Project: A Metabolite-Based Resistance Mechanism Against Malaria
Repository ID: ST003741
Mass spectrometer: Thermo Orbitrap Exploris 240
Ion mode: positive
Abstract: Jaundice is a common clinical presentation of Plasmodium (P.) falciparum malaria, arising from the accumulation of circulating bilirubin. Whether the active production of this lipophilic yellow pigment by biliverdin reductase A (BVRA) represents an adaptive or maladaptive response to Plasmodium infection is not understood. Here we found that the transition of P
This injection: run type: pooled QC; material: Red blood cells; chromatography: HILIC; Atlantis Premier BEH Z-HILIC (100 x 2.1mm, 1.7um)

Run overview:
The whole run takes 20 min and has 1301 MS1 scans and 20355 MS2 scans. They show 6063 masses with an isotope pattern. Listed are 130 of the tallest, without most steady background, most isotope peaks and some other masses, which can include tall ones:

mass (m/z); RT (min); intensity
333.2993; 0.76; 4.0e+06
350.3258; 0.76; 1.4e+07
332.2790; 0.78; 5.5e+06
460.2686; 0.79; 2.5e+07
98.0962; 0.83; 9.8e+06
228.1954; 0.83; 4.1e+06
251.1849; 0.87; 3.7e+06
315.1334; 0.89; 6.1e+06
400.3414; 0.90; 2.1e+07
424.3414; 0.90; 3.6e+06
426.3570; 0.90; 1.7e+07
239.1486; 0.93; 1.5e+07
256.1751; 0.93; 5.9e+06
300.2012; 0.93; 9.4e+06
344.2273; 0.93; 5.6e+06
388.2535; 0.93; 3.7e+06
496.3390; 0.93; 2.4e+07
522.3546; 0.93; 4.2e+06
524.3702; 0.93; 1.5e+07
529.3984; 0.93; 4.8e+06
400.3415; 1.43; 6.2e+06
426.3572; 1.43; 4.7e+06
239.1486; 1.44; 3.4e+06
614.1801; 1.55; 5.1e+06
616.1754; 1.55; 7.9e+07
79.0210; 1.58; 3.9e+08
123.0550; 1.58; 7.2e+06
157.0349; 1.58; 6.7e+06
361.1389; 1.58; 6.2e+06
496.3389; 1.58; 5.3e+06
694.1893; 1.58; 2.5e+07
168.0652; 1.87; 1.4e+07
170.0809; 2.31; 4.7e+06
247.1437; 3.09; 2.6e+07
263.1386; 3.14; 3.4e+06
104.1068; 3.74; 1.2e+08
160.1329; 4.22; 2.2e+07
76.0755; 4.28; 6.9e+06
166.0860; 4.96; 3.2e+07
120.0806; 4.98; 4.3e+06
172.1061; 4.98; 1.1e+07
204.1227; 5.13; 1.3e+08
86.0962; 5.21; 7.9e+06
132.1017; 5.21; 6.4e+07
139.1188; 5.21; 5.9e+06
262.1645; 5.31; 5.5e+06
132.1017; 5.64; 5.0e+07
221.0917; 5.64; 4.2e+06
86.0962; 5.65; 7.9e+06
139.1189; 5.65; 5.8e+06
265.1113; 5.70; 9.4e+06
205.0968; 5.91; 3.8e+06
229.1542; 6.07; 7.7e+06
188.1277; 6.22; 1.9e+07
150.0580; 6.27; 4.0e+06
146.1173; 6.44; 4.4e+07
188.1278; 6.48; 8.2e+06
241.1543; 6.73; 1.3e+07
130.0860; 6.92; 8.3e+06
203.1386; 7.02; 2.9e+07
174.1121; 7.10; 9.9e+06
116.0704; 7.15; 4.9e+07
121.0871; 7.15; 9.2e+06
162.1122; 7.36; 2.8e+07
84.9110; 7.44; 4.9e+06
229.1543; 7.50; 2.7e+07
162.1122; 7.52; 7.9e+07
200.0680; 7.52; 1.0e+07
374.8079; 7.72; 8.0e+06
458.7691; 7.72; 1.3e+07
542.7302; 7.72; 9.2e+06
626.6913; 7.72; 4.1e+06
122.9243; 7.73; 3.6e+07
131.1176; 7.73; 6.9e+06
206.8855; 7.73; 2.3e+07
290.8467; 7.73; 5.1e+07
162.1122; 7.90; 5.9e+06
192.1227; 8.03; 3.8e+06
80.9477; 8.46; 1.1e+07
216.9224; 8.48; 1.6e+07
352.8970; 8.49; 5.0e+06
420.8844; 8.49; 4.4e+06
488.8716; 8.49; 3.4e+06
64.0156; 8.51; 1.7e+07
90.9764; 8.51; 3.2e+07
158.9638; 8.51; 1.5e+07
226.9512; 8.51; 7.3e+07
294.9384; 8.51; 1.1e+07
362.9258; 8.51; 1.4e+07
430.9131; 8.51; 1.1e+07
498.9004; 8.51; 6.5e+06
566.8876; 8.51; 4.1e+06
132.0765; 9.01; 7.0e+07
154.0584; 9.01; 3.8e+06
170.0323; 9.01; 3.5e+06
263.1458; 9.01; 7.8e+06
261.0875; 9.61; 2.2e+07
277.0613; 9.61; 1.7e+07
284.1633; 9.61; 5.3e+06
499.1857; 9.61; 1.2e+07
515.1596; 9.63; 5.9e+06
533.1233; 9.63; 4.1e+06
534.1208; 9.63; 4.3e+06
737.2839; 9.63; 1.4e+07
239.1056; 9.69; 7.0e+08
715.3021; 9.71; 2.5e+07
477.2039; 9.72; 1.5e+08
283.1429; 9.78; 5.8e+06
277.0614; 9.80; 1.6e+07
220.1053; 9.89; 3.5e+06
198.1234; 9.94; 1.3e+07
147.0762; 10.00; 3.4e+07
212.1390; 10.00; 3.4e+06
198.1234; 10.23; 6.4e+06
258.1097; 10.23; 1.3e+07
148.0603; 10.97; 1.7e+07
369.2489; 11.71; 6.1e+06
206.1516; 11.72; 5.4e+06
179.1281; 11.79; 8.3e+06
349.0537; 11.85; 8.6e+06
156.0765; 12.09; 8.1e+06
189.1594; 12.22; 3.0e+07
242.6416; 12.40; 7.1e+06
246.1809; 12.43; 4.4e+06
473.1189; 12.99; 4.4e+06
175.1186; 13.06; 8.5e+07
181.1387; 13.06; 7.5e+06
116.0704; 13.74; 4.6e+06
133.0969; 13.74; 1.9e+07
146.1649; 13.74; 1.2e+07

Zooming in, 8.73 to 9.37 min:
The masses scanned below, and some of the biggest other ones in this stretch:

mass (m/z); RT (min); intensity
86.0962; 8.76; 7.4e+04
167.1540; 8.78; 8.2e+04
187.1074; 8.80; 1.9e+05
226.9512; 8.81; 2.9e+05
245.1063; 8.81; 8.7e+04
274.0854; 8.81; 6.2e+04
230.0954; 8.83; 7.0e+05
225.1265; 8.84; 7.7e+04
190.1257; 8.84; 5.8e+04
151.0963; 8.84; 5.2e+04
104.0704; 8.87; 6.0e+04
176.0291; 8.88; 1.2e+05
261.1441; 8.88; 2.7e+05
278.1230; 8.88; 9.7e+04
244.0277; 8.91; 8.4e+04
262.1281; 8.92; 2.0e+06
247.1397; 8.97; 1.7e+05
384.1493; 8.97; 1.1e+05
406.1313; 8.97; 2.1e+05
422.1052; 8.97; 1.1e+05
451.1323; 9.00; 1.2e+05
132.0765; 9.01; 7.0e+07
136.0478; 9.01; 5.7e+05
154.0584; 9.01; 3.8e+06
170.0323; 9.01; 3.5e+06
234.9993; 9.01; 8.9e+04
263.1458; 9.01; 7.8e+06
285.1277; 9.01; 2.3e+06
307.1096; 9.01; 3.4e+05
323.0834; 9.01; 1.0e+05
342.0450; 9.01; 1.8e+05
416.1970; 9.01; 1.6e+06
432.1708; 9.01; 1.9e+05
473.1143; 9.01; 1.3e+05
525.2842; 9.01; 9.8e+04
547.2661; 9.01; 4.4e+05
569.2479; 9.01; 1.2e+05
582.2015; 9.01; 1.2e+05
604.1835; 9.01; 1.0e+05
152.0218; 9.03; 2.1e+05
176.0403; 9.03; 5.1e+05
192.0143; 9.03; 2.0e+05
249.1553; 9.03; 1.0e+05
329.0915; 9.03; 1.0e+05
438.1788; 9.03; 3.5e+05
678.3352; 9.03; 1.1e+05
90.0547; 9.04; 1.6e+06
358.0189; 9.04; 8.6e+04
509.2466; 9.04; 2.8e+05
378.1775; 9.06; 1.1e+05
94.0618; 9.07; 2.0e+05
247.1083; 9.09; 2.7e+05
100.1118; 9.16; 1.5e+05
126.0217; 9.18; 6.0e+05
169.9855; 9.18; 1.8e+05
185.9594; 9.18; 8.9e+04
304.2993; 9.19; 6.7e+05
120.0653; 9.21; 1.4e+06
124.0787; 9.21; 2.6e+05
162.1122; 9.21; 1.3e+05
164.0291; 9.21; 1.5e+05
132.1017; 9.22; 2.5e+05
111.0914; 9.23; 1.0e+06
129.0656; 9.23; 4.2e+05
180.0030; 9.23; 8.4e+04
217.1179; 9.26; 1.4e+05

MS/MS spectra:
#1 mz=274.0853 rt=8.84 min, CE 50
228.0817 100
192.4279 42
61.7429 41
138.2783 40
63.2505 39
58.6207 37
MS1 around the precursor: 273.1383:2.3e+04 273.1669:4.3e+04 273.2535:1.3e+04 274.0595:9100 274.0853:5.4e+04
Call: Best ion formula, uncertain: C10H16N3O4S+. This scan alone may not settle the call. Much of the strong signal is not assigned to this ion.

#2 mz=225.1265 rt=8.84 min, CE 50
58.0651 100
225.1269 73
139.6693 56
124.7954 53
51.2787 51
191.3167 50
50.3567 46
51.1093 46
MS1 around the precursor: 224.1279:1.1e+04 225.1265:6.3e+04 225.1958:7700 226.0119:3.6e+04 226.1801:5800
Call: Composition C8H21N2O3S+; not identified further. This scan alone may not settle the call. Much of the strong signal is not assigned to this ion.

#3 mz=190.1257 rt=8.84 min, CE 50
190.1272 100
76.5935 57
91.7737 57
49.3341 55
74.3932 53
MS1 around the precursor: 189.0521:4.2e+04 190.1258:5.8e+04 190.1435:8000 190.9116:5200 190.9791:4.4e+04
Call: Composition C9H20NOS+; not identified further. This scan alone may not settle the call. Much of the strong signal is not assigned to this ion.

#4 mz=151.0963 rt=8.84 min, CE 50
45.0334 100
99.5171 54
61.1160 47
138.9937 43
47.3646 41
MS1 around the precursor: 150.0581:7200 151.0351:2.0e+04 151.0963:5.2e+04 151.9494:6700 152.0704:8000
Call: Composition C6H15O4+; not identified further. This scan alone may not settle the call. Much of the strong signal is not assigned to this ion.

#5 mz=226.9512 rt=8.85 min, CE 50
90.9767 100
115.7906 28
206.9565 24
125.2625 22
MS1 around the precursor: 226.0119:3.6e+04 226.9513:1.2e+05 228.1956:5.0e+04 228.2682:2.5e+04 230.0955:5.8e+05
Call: Reads as salt cluster ion. This scan alone may not settle the call.

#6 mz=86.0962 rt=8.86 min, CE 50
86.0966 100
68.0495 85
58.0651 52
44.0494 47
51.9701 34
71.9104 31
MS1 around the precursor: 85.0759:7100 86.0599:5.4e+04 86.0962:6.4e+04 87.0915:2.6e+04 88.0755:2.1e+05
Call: Ion C5H12N+, likely [M+H]+ of C5H11N; structure open.

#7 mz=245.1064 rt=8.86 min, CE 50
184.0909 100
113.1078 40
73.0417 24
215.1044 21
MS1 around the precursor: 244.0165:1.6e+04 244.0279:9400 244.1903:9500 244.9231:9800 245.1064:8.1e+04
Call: Composition C9H17N4O2S+; not identified further. This scan alone may not settle the call.
Peak assignments: m/z 184.0909 C8H14N3S+ (loss of CH3NO2); m/z 113.1078 C6H13N2+

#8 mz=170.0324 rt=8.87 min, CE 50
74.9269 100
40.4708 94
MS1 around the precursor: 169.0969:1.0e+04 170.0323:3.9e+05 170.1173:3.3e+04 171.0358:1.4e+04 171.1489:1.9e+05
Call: Composition C4H9KN3O2+; not identified further. This ion alone may not settle the call. Much of the strong signal is not assigned to this ion.

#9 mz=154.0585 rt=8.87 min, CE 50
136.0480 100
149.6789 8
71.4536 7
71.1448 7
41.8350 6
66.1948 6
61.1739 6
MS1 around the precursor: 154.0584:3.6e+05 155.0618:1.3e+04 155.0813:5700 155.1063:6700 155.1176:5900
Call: Elutes with scan 8, and the two masses fit one molecule, C4H9N3O2, as [M+K]+ there and [M+Na]+ here. That would make the ion C4H9N3NaO2+.
Chance of each structure for C4H9N3O2 [M+Na]+: Creatine, CN(CC(=O)O)C(=N)N 14%; 3-Guanidinopropionic acid, NC(N)=NCCC(=O)O 4%; something else 82%
Peak assignments: m/z 136.0480 C4H7N3NaO+ (loss of H2O)

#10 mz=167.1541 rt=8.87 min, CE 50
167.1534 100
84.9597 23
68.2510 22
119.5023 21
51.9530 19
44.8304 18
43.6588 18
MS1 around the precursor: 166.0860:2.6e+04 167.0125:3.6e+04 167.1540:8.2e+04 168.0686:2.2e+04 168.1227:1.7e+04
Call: Composition C10H19N2+; not identified further. This scan alone may not settle the call. Much of the strong signal is not assigned to this ion.

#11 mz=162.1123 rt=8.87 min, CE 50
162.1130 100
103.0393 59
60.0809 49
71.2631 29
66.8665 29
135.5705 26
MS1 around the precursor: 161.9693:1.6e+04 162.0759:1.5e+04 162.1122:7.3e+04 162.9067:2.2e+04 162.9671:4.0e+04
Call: Composition C7H16NO3+; not identified further. This scan alone may not settle the call.
Peak assignments: m/z 162.1130 C7H16NO3+ (precursor); m/z 103.0393 C4H7O3+ (loss of C3H9N); m/z 60.0809 C3H10N+

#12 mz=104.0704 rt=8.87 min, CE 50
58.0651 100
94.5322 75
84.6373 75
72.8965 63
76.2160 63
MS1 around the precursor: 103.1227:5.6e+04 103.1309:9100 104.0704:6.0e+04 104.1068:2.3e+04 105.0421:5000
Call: Composition C4H10NO2+; not identified further. This scan alone may not settle the call.

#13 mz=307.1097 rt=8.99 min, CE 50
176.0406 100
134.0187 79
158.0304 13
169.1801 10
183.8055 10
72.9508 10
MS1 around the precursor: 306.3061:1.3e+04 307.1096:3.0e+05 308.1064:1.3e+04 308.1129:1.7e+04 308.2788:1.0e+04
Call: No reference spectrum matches. Formula: undetermined.

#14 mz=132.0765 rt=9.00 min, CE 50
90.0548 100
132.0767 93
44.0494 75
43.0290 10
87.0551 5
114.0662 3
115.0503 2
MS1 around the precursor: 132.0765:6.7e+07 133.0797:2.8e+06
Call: Elutes with scan 8, and the two masses fit one molecule, C4H9N3O2, as [M+K]+ there and [M+H]+ here. C4H9N3O2, seen as [M+H]+. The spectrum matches Creatine, CN(CC(=O)O)C(=N)N (MSI level 2). Compound class: Organic acids and derivatives / Carboxylic acids and derivatives.
Peak assignments: m/z 132.0767 C4H10N3O2+ (precursor); m/z 115.0503 C4H7N2O2+ (loss of NH3); m/z 114.0662 C4H8N3O+ (loss of H2O); m/z 90.0548 C3H8NO2+ (loss of CH2N2); m/z 87.0551 C3H7N2O+ (loss of CH3NO); m/z 44.0494 C2H6N+ (loss of C2H4N2O2)

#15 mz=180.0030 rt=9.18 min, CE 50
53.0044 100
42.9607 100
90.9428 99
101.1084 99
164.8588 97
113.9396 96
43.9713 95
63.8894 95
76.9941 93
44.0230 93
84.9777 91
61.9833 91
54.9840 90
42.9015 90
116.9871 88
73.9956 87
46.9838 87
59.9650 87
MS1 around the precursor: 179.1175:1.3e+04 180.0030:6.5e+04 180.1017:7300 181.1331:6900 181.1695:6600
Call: Reads as inorganic or metal-containing ion.

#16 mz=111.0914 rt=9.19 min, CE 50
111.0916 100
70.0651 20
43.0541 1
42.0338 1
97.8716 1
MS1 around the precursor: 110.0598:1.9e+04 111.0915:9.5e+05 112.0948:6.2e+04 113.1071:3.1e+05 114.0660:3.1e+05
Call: Composition C6H11N2+; not identified further.
Peak assignments: m/z 111.0916 C6H11N2+ (precursor); m/z 70.0651 C4H8N+ (loss of C2H3N); m/z 43.0541 C3H7+ (loss of C3H4N2); m/z 42.0338 C2H4N+ (loss of C4H7N)

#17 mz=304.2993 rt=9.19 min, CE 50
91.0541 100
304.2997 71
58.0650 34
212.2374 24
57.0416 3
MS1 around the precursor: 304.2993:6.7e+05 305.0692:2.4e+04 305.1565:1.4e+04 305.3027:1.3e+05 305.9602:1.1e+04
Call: [M]+ of C21H38N: Benzododecinium, CCCCCCCCCCCC[N+](C)(C)Cc1ccccc1, or an isomer much like it. Class: Benzene and substituted derivatives.
Peak assignments: m/z 304.2997 C21H38N+ (precursor); m/z 212.2374 C14H30N+ (loss of C7H8); m/z 91.0541 C7H7+; m/z 58.0650 C3H8N+

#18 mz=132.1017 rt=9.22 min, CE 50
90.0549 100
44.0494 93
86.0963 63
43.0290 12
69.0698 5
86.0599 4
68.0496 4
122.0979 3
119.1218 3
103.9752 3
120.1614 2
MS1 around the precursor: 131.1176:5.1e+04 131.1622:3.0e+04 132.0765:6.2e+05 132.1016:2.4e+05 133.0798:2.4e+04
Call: Ion C6H14NO2+, likely [M+H]+ of C6H13NO2; structure open. Class: Carboxylic acids and derivatives.
Chance of each structure for C6H13NO2 [M+H]+: 2-(propan-2-ylamino)propanoic acid, CC(C)NC(C)C(=O)O 18%; Leucine, CC(C)CC(N)C(=O)O 4%; something else 78%
Peak assignments: m/z 90.0549 C3H8NO2+ (loss of C3H6); m/z 86.0963 C5H12N+ (loss of CH2O2); m/z 86.0599 C4H8NO+ (loss of C2H6O); m/z 69.0698 C5H9+ (loss of CH5NO2); m/z 44.0494 C2H6N+ (loss of C4H8O2)

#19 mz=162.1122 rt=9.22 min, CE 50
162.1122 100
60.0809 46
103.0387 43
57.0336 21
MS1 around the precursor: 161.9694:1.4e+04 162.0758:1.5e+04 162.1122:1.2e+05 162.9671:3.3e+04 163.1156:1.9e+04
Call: Composition C7H16NO3+; not identified further.
Peak assignments: m/z 162.1122 C7H16NO3+ (precursor); m/z 103.0387 C4H7O3+ (loss of C3H9N); m/z 60.0809 C3H10N+; m/z 57.0336 C3H5O+

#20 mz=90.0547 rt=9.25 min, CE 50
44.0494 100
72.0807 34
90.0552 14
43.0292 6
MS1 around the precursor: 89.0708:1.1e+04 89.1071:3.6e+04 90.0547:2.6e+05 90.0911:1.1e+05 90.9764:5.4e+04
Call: This mass peaks at the same time as that of scan 14, which has this ion among its fragments, so it may be a piece formed before the scan. Going by this scan only: Composition C3H8NO2+; not identified further. Possibly formed in the source.
Peak assignments: m/z 90.0552 C3H8NO2+ (precursor); m/z 44.0494 C2H6N+ (loss of CH2O2)

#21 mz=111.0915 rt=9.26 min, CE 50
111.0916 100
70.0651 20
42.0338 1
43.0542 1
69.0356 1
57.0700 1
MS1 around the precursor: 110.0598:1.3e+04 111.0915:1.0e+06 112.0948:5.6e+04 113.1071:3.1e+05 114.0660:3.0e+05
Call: Composition C6H11N2+; not identified further.
Peak assignments: m/z 111.0916 C6H11N2+ (precursor); m/z 70.0651 C4H8N+ (loss of C2H3N); m/z 43.0542 C3H7+ (loss of C3H4N2); m/z 42.0338 C2H4N+ (loss of C4H7N)

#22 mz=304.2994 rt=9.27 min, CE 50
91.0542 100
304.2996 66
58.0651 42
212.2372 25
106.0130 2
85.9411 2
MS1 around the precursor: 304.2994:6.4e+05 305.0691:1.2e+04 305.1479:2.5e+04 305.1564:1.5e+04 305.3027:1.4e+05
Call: Composition C21H38N+; not identified further. Class: Benzene and substituted derivatives.
Peak assignments: m/z 304.2996 C21H38N+ (precursor); m/z 212.2372 C14H30N+ (loss of C7H8); m/z 91.0542 C7H7+; m/z 58.0651 C3H8N+

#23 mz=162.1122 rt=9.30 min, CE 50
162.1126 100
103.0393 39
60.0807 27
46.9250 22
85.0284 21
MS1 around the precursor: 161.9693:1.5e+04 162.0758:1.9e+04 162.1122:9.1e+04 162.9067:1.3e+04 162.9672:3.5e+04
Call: Composition C7H16NO3+; not identified further.
Peak assignments: m/z 162.1126 C7H16NO3+ (precursor); m/z 103.0393 C4H7O3+ (loss of C3H9N); m/z 85.0284 C4H5O2+; m/z 60.0807 C3H10N+

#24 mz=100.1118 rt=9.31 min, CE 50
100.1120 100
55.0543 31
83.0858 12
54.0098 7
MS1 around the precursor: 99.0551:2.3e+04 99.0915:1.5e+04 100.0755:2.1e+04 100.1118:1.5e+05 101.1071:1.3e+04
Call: Composition C6H14N+; not identified further.
Peak assignments: m/z 100.1120 C6H14N+ (precursor); m/z 83.0858 C6H11+ (loss of NH3); m/z 55.0543 C4H7+ (loss of C2H7N)

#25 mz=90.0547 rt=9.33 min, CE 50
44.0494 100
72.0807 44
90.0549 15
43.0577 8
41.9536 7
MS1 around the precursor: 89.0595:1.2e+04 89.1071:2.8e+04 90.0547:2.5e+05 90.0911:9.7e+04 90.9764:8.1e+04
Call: This mass peaks at the same time as that of scan 14, whose fragments include this mass, so it may be a piece broken off in the ion source. Going by this scan only: Composition C3H8NO2+; not identified further. Possibly formed in the source.
Peak assignments: m/z 90.0549 C3H8NO2+ (precursor); m/z 44.0494 C2H6N+ (loss of CH2O2)

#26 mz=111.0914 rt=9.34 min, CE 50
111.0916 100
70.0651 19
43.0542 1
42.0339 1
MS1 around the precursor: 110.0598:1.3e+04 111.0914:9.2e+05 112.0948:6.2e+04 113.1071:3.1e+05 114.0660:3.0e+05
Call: Composition C6H11N2+; not identified further.
Peak assignments: m/z 111.0916 C6H11N2+ (precursor); m/z 70.0651 C4H8N+ (loss of C2H3N); m/z 43.0542 C3H7+ (loss of C3H4N2); m/z 42.0339 C2H4N+ (loss of C4H7N)

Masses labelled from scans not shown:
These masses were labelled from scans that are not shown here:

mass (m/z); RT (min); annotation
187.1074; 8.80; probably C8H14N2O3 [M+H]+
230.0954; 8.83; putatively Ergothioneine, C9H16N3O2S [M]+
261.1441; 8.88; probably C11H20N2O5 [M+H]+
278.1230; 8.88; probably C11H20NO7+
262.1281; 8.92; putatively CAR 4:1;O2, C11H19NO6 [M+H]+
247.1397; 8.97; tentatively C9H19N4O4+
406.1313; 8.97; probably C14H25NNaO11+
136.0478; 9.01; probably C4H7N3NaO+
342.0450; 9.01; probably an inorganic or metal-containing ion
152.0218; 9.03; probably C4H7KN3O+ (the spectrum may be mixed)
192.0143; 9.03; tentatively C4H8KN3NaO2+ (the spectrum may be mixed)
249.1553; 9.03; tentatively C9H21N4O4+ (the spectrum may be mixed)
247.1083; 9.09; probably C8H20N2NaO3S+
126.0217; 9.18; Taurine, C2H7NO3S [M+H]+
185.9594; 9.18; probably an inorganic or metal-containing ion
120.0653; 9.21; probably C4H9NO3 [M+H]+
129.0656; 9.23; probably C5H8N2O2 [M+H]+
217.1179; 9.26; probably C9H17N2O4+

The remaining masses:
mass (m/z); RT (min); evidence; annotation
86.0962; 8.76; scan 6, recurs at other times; probably C5H11N [M+H]+ (perhaps background, or a peak's tail)
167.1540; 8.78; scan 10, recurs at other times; probably C10H19N2+ (the spectrum may be mixed) (perhaps background, or a peak's tail)
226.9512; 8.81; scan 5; probably a salt cluster ion
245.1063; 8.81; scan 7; probably C9H17N4O2S+
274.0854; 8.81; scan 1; tentatively C10H16N3O4S+ (the spectrum may be mixed)
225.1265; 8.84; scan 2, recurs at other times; probably C8H21N2O3S+ (the spectrum may be mixed) (perhaps background, or a peak's tail)
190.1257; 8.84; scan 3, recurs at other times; probably C9H20NOS+ (the spectrum may be mixed) (perhaps background, or a peak's tail)
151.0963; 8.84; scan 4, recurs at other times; probably C6H15O4+ (the spectrum may be mixed) (perhaps background, or a peak's tail)
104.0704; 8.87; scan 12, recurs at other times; probably C4H10NO2+ (perhaps background, or a peak's tail)
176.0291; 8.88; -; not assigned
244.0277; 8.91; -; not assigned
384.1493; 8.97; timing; probably [M+H]+ of the molecule that gives 406.1313 (C14H25NO11)
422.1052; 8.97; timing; probably [M+K]+ of the molecule that gives 406.1313 (C14H25NO11)
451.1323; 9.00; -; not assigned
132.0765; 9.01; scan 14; putatively Creatine, C4H9N3O2 [M+H]+
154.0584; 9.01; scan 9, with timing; probably [M+Na]+ of the molecule that gives 132.0765 (putatively Creatine)
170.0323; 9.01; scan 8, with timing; probably [M+K]+ of the molecule that gives 132.0765 (putatively Creatine)
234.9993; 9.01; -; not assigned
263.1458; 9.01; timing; probably [2M+H]+ of the molecule that gives 132.0765 (putatively Creatine)
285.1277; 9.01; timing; probably [2M+Na]+ of the molecule that gives 132.0765 (putatively Creatine)
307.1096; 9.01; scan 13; not assigned
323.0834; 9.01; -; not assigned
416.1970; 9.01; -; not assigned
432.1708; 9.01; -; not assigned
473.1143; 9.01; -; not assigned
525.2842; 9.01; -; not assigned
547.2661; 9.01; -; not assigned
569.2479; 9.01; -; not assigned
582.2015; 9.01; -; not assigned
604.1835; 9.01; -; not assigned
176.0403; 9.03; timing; probably [M+2Na-H]+ of the molecule that gives 132.0765 (putatively Creatine)
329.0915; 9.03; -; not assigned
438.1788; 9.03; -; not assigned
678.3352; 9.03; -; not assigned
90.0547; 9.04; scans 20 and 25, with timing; C3H8NO2+, probably an in-source fragment of the molecule that gives 132.0765 (putatively Creatine)
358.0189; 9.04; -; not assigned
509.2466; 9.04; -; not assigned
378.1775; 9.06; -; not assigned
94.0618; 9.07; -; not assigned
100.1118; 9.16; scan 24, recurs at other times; C6H14N+ (perhaps background, or a peak's tail)
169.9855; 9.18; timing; probably [M+2Na-H]+ of the molecule that gives 126.0217 (Taurine)
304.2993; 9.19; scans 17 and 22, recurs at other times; Benzododecinium or an isomer, C21H38N [M]+, usually a lab contaminant (perhaps background, or a peak's tail)
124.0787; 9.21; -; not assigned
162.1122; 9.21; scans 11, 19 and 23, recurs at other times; probably C7H16NO3+ (perhaps background, or a peak's tail)
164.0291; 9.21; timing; probably [M+2Na-H]+ of the molecule that gives 120.0653 (C4H9NO3)
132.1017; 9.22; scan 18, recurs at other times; probably C6H13NO2 [M+H]+ (perhaps background, or a peak's tail)
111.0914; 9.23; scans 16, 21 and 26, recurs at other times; C6H11N2+ (perhaps background, or a peak's tail)
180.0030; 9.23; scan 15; probably an inorganic or metal-containing ion

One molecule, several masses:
- At 8.97 min, 3 masses probably come from one molecule, C14H25NO11: 406.1313 [M+Na]+, 384.1493 [M+H]+ and 422.1052 [M+K]+.
- At 9.01 min, 7 masses probably come from one molecule, putatively Creatine (C4H9N3O2): 132.0765 [M+H]+, 154.0584 [M+Na]+, 170.0323 [M+K]+, 176.0403 [M+2Na-H]+, 263.1458 [2M+H]+, 285.1277 [2M+Na]+ and 90.0547 fragment.
- At 9.18 min, 2 masses probably come from one molecule, Taurine (C2H7NO3S): 126.0217 [M+H]+ and 169.9855 [M+2Na-H]+.
- At 9.21 min, 2 masses probably come from one molecule, C4H9NO3: 120.0653 [M+H]+ and 164.0291 [M+2Na-H]+.